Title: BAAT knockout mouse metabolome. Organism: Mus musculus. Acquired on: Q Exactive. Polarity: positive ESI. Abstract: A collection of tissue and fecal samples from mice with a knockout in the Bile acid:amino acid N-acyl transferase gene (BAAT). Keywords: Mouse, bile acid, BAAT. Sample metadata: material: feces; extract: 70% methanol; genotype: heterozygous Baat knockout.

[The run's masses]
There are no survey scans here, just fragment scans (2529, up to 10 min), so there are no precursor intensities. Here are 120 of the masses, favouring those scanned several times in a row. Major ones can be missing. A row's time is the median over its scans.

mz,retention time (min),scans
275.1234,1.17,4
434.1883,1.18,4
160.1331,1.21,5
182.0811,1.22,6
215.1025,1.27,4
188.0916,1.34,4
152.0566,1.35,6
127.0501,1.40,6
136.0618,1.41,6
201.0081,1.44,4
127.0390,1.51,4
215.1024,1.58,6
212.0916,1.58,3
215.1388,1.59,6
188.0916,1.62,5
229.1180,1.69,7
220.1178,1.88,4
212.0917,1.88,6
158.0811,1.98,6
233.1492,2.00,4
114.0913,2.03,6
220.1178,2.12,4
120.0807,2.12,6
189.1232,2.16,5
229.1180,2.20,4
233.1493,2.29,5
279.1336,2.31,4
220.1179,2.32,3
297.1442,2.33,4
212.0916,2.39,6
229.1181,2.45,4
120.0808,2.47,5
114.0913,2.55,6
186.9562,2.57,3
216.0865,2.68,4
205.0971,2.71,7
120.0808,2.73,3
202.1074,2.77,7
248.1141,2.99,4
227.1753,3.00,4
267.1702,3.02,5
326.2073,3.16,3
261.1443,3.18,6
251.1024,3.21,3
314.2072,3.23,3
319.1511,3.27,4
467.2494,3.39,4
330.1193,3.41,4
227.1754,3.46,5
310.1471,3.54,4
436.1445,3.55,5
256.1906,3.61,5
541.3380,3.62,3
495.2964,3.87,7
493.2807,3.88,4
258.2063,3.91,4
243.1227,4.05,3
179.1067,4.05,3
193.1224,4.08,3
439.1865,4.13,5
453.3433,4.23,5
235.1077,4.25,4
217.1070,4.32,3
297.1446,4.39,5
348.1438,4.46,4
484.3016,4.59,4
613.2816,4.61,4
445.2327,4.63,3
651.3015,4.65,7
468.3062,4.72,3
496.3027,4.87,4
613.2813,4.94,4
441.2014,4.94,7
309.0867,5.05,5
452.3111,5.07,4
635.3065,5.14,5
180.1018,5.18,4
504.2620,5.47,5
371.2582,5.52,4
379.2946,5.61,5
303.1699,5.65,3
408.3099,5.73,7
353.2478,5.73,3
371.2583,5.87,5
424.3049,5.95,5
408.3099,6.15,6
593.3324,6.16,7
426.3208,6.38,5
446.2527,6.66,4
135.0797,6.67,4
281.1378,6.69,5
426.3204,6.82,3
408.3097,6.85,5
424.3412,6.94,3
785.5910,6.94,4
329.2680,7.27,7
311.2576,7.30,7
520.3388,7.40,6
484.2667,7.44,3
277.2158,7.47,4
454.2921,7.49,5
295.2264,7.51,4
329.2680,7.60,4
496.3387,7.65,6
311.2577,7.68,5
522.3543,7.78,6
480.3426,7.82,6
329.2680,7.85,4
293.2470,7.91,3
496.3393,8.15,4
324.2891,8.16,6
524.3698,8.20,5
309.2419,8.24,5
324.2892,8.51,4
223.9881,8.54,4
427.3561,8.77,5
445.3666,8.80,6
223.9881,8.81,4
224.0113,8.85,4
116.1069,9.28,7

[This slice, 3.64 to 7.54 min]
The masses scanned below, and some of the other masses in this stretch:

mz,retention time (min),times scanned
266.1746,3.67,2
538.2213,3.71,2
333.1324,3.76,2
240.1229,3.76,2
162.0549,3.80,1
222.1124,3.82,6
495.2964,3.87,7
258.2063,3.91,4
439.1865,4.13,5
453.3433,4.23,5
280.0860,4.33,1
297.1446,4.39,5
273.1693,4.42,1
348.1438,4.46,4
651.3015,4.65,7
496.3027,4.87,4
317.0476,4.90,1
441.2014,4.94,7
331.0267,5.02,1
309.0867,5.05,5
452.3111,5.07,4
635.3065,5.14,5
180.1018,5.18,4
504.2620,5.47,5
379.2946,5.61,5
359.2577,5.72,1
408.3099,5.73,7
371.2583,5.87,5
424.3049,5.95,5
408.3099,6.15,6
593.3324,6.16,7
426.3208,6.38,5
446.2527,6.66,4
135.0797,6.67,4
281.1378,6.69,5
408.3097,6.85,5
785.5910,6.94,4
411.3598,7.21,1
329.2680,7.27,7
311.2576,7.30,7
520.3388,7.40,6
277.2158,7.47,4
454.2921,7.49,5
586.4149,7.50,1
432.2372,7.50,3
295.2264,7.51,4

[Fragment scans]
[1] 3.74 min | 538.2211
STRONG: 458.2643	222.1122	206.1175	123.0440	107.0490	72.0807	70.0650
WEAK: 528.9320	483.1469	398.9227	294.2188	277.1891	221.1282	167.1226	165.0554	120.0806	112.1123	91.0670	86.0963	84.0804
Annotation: Ion C25H36N3O8S+, likely [M+H]+ of C25H35N3O8S; structure open. (p = 0.94).
Assigned peaks:
- 70.0650: C4H8N+
- 72.0807: C4H10N+
- 84.0804: C5H10N+
- 86.0963: C5H12N+
- 107.0490: C7H7O+
- 112.1123: C7H14N+
- 120.0806: C8H10N+
- 123.0440: C7H7O2+
- 165.0554: C9H9O3+
- 206.1175: C12H16NO2+
- 221.1282: C12H17N2O2+
- 222.1122: C12H16NO3+
- 294.2188: C18H30O3+•
- 458.2643: C25H36N3O5+ (loss of SO3)

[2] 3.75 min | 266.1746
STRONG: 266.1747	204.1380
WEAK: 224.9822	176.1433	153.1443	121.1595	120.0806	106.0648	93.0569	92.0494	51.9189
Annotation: Ion C15H24NO3+, likely [M+H]+ of C15H23NO3; structure open. (p = 0.91).
Assigned peaks:
- 92.0494: C6H6N+ (loss of C9H18O3)
- 106.0648: C7H8N+ (loss of C8H16O3)
- 120.0806: C8H10N+ (loss of C7H14O3)
- 176.1433: C12H18N+ (loss of C3H6O3)
- 204.1380: C13H18NO+ (loss of C2H6O2)
- 266.1747: precursor
Structure candidates for C15H23NO3 [M+H]+, most likely first:
- O=C(CCCCCCCc1cccnc1)OCCO (in silico): 20%
- not listed: 80%

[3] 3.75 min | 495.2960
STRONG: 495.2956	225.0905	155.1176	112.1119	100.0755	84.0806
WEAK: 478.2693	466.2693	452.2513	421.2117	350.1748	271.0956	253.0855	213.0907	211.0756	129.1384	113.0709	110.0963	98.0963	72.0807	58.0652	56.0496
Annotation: Ion C28H39N4O4+, likely [M+H]+ of C28H38N4O4; structure open. (p = 0.97). Likely class: Macrolactams.
Assigned peaks:
- 56.0496: C3H6N+
- 58.0652: C3H8N+
- 72.0807: C4H10N+
- 84.0806: C5H10N+
- 98.0963: C6H12N+
- 100.0755: C5H10NO+
- 110.0963: C7H12N+
- 112.1119: C7H14N+
- 113.0709: C5H9N2O+
- 129.1384: C7H17N2+
- 155.1176: C8H15N2O+
- 211.0756: C14H11O2+
- 213.0907: C14H13O2+
- 225.0905: C15H13O2+
- 253.0855: C16H13O3+
- 271.0956: C16H15O4+
- 350.1748: C22H24NO3+ (loss of C6H15N3O)
- 421.2117: C25H29N2O4+ (loss of C3H10N2)
- 466.2693: C27H36N3O4+ (loss of CH3N)
- 478.2693: C28H36N3O4+ (loss of NH3)
- 495.2956: precursor
Structure candidates for C28H38N4O4 [M+H]+, most likely first:
- O=C1CC2NCCCNCCCCN(CCCN1)C(=O)CCc1ccc(O)c(c1)Oc1ccc2cc1 (in silico): 17%
- O=C1CC2NCCCNCCCCN(CCCN1)C(=O)C(Cc1ccc(O)cc1)c1cc2ccc1O (in silico): 3%
- not listed: 80%

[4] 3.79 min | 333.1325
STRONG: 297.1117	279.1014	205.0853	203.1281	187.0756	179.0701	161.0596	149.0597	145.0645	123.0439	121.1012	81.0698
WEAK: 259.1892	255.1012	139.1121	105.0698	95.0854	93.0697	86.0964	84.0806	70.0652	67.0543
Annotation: The ion is best explained as C18H21O6+.
Assigned peaks:
- 67.0543: C5H7+
- 81.0698: C6H9+
- 93.0697: C7H9+
- 95.0854: C7H11+
- 105.0698: C8H9+
- 121.1012: C9H13+
- 123.0439: C7H7O2+
- 139.1121: C9H15O+ (loss of C9H6O5)
- 145.0645: C10H9O+ (loss of C8H12O5)
- 149.0597: C9H9O2+ (loss of C9H12O4)
- 161.0596: C10H9O2+ (loss of C8H12O4)
- 179.0701: C10H11O3+ (loss of C8H10O3)
- 187.0756: C12H11O2+ (loss of C6H10O4)
- 205.0853: C12H13O3+ (loss of C6H8O3)
- 255.1012: C16H15O3+ (loss of C2H6O3)
- 279.1014: C18H15O3+ (loss of 3 H2O)
- 297.1117: C18H17O4+ (loss of 2 H2O)

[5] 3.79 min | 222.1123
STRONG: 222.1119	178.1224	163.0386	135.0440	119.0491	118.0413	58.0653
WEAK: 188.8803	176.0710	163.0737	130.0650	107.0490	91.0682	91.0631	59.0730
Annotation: Ion formula C12H16NO3+; adduct and structure open. (p = 1.00).
Assigned peaks:
- 58.0653: C3H8N+ (loss of C9H8O3)
- 107.0490: C7H7O+ (loss of C5H9NO2)
- 118.0413: C8H6O+•
- 119.0491: C8H7O+ (loss of C4H9NO2)
- 130.0650: C9H8N+ (loss of C3H8O3)
- 135.0440: C8H7O2+ (loss of C4H9NO)
- 163.0386: C9H7O3+ (loss of C3H9N)
- 176.0710: C10H10NO2+ (loss of C2H6O)
- 178.1224: C11H16NO+ (loss of CO2)
- 222.1119: precursor

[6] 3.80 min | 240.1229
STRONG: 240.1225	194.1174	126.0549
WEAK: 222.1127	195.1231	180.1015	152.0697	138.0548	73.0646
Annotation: Ion C12H18NO4+, likely [M+H]+ of C12H17NO4; structure open. (p = 0.98). Likely class: Carboxylic acids and derivatives.
Assigned peaks:
- 73.0646: C4H9O+ (loss of C8H9NO3)
- 126.0549: C6H8NO2+ (loss of C6H10O2)
- 138.0548: C7H8NO2+ (loss of C5H10O2)
- 152.0697: C8H10NO2+ (loss of C4H8O2)
- 180.1015: C10H14NO2+ (loss of C2H4O2)
- 194.1174: C11H16NO2+ (loss of CH2O2)
- 222.1127: C12H16NO3+ (loss of H2O)
- 240.1225: precursor
Structure candidates for C12H17NO4 [M+H]+, most likely first:
- Cc1c(O)c(=O)ccn1C(CC(C)C)C(=O)O: 14%
- Cc1cc(O)cc(=O)n1C(CC(C)C)C(=O)O: 10%
- CCC(C)C(C(=O)O)n1ccc(=O)c(O)c1C: 4%
- not listed: 72%

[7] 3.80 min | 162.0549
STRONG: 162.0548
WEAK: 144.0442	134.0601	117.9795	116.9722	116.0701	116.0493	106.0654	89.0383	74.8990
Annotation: Ion formula C9H8NO2+; adduct and structure open. (p = 1.00). Likely class: Quinolines and derivatives.
Assigned peaks:
- 89.0383: C7H5+ (loss of C2H3NO2)
- 106.0654: C7H8N+ (loss of C2O2)
- 116.0493: C8H6N+ (loss of CH2O2)
- 134.0601: C8H8NO+ (loss of CO)
- 144.0442: C9H6NO+ (loss of H2O)
- 162.0548: precursor

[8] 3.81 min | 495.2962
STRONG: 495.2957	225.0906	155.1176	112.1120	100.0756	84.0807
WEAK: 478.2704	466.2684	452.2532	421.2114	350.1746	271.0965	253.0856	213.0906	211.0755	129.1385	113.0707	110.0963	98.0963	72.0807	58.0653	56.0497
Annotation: Ion C28H39N4O4+, likely [M+H]+ of C28H38N4O4; structure open. (p = 0.97). Likely class: Macrolactams.
Assigned peaks:
- 56.0497: C3H6N+
- 58.0653: C3H8N+
- 72.0807: C4H10N+
- 84.0807: C5H10N+
- 98.0963: C6H12N+
- 100.0756: C5H10NO+
- 110.0963: C7H12N+
- 112.1120: C7H14N+
- 113.0707: C5H9N2O+
- 129.1385: C7H17N2+
- 155.1176: C8H15N2O+
- 211.0755: C14H11O2+
- 213.0906: C14H13O2+
- 225.0906: C15H13O2+
- 253.0856: C16H13O3+
- 350.1746: C22H24NO3+ (loss of C6H15N3O)
- 421.2114: C25H29N2O4+ (loss of C3H10N2)
- 452.2532: C26H34N3O4+ (loss of C2H5N)
- 466.2684: C27H36N3O4+ (loss of CH3N)
- 478.2704: C28H36N3O4+ (loss of NH3)
- 495.2957: precursor
Structure candidates for C28H38N4O4 [M+H]+, most likely first:
- O=C1CC2NCCCNCCCCN(CCCN1)C(=O)CCc1ccc(O)c(c1)Oc1ccc2cc1 (in silico): 17%
- O=C1CC2NCCCNCCCCN(CCCN1)C(=O)C(Cc1ccc(O)cc1)c1cc2ccc1O (in silico): 3%
- not listed: 80%

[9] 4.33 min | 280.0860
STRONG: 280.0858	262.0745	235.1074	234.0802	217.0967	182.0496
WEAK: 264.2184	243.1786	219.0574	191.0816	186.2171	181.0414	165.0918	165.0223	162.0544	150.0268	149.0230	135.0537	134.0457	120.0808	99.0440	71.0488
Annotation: Neutral losses: H2O to 262.0745, CH2O2 to 234.0802. Fragments with one fitting formula: 134.0457 C5H4N5+, 120.0808 C8H10N+, 99.0440 C5H7O2+, 71.0488 C4H7O+. No formula scored well. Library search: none.

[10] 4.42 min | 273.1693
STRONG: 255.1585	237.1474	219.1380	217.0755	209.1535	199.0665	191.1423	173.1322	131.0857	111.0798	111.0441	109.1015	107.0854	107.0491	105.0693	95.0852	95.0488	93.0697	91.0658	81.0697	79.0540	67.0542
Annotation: Neutral losses: H2O to 255.1585, 2 H2O to 237.1474, 3 H2O to 219.1380, CH2O2 + H2O to 209.1535. Fragments with one fitting formula: 131.0857 C10H11+, 111.0441 C6H7O2+, 109.1015 C8H13+, 107.0854 C8H11+, 95.0852 C7H11+, 95.0488 C6H7O+, 93.0697 C7H9+, 81.0697 C6H9+, 79.0540 C6H7+, 67.0542 C5H7+. No formula scored well. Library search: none.

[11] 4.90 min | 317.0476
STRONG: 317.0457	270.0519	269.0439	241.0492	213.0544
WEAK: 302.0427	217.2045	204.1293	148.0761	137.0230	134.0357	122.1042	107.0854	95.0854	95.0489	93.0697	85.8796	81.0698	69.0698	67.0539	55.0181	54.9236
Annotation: Neutral losses: CH4S to 269.0439. Formula candidates: C16H13O5S+, score 0.77. If right, neutral C16H12O5S, [M+H]+. If C16H13O5S+: peaks explained: 269.0439 C15H9O5+, 241.0492 C14H9O4+, 213.0544 C13H9O3+, 137.0230 C7H5O3+, 95.0489 C6H7O+, 67.0539 C5H7+, 55.0181 C3H3O+. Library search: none.

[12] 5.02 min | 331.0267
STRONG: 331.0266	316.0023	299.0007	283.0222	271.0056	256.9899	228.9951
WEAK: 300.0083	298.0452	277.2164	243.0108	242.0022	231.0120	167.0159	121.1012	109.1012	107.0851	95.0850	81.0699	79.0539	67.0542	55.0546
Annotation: Neutral losses: CH4O to 299.0007, C2H4O2 to 271.0056. Fragments with one fitting formula: 121.1012 C9H13+, 109.1012 C8H13+, 107.0851 C8H11+, 95.0850 C7H11+, 81.0699 C6H9+, 79.0539 C6H7+, 67.0542 C5H7+, 55.0546 C4H7+. Formula candidates: C16H11O6S+, score 0.44. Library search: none.

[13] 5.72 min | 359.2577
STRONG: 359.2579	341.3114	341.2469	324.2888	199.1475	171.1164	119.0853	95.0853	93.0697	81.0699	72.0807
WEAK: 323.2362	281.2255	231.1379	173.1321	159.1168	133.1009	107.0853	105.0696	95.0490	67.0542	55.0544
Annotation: Tentatively Norcholic acid, CC(CC(=O)O)C1CCC2C3C(O)CC4CC(O)CCC4(C)C3CC(O)C12C or a related isomer (C23H38O5, [M+H-2H2O]+). (p = 0.60). Likely class: Steroids and steroid derivatives.
Assigned peaks:
- 55.0544: C4H7+
- 67.0542: C5H7+
- 81.0699: C6H9+
- 93.0697: C7H9+
- 95.0490: C6H7O+
- 95.0853: C7H11+
- 105.0696: C8H9+
- 107.0853: C8H11+
- 119.0853: C9H11+
- 133.1009: C10H13+
- 159.1168: C12H15+
- 171.1164: C13H15+ (loss of C10H20O3)
- 173.1321: C13H17+ (loss of C10H18O3)
- 199.1475: C15H19+ (loss of C8H16O3)
- 231.1379: C15H19O2+ (loss of C8H16O)
- 281.2255: C21H29+ (loss of C2H6O3)
- 323.2362: C23H31O+ (loss of 2 H2O)
- 341.2469: C23H33O2+ (loss of H2O)
- 359.2579: precursor
Structure candidates for C23H38O5 [M+H-2H2O]+, most likely first:
- Norcholic acid, CC(CC(=O)O)C1CCC2C3C(O)CC4CC(O)CCC4(C)C3CC(O)C12C: 26%
- Noravicholic acid, CC(CC(=O)O)C1C(O)CC2C3C(O)CC4CC(O)CCC4(C)C3CCC21C: 21%
- not listed: 53%

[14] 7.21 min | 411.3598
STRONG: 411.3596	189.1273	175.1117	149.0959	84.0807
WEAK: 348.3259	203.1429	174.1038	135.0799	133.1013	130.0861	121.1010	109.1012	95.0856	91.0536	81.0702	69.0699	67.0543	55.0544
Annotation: Fragments with one fitting formula: 149.0959 C10H13O+, 135.0799 C9H11O+, 130.0861 C6H12NO2+, 121.1010 C9H13+, 95.0856 C7H11+, 84.0807 C5H10N+, 69.0699 C5H9+, 67.0543 C5H7+. Commonly read as 84.0807 (lysine or pipecolate immonium), though other structures fit. No formula scored well. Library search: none.

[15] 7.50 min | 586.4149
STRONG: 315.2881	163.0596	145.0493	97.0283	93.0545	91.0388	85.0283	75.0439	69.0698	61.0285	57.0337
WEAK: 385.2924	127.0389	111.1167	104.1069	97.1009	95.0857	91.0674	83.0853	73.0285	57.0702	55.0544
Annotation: Ion formula probably C28H60NO11+. (p = 0.69).
Assigned peaks:
- 55.0544: C4H7+
- 57.0337: C3H5O+
- 57.0702: C4H9+
- 61.0285: C2H5O2+
- 69.0698: C5H9+
- 73.0285: C3H5O2+
- 75.0439: C3H7O2+
- 83.0853: C6H11+
- 85.0283: C4H5O2+
- 91.0388: C3H7O3+
- 93.0545: C3H9O3+
- 95.0857: C7H11+
- 97.0283: C5H5O2+
- 97.1009: C7H13+
- 111.1167: C8H15+
- 127.0389: C6H7O3+
- 145.0493: C6H9O4+
- 163.0596: C6H11O5+
- 315.2881: C19H39O3+

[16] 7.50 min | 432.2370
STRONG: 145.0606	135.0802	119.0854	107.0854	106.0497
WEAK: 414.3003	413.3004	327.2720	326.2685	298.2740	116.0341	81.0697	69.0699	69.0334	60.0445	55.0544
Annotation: Ion formula probably C24H34NO6+. Another ion of the same compound would help confirm this. (p = 0.79).
Assigned peaks:
- 55.0544: C4H7+
- 60.0445: C2H6NO+
- 69.0334: C4H5O+
- 69.0699: C5H9+
- 81.0697: C6H9+
- 106.0497: C3H8NO3+
- 107.0854: C8H11+
- 116.0341: C4H6NO3+
- 119.0854: C9H11+
- 135.0802: C9H11O+

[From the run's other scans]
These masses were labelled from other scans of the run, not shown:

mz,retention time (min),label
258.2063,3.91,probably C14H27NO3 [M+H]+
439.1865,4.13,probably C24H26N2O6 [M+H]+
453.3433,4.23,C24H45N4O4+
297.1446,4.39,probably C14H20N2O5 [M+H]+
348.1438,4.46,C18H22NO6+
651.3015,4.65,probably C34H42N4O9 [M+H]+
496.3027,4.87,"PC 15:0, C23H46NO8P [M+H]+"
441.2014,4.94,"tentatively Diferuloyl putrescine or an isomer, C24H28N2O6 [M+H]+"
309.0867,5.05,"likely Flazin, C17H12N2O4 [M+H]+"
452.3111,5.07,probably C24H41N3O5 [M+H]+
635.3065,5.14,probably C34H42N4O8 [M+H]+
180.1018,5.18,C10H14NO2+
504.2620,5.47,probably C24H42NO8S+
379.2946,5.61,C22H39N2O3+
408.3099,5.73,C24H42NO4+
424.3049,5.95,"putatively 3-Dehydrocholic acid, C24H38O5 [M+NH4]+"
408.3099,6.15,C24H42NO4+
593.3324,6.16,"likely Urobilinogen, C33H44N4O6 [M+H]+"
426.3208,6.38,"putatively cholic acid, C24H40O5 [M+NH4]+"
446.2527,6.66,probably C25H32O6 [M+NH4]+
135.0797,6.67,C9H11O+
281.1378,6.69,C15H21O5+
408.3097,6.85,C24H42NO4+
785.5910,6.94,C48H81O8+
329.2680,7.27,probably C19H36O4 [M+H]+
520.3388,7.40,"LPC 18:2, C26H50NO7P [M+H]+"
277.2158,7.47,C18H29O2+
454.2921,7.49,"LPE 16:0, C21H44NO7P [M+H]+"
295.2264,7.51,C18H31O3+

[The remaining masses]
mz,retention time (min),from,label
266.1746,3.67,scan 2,probably C15H23NO3 [M+H]+
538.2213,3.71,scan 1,probably C25H35N3O8S [M+H]+
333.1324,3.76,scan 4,C18H21O6+
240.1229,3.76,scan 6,probably C12H17NO4 [M+H]+
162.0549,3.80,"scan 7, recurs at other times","C9H8NO2+ (perhaps background, or a peak's tail)"
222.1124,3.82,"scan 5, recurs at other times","C12H16NO3+ (perhaps background, or a peak's tail)"
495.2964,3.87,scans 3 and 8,probably C28H38N4O4 [M+H]+
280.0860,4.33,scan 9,unknown
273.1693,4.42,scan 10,unknown
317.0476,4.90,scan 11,unknown
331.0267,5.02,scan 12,unknown
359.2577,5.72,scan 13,"tentatively Norcholic acid or an isomer, C23H38O5 [M+H-2H2O]+"
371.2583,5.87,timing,probably [M+H-2H2O]+ of the molecule that gives 424.3049 (putatively 3-Dehydrocholic acid)
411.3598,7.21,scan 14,unknown
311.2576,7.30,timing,probably [M+H-H2O]+ of the molecule that gives 329.2680 (C19H36O4)
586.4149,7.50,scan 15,tentatively C28H60NO11+
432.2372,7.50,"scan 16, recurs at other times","tentatively C24H34NO6+ (perhaps background, or a peak's tail)"

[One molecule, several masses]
- At 5.95 min, 2 masses probably come from one molecule, putatively 3-Dehydrocholic acid (C24H38O5): 424.3049 [M+NH4]+ and 371.2583 [M+H-2H2O]+.
- At 7.27 min, 2 masses probably come from one molecule, C19H36O4: 329.2680 [M+H]+ and 311.2576 [M+H-H2O]+.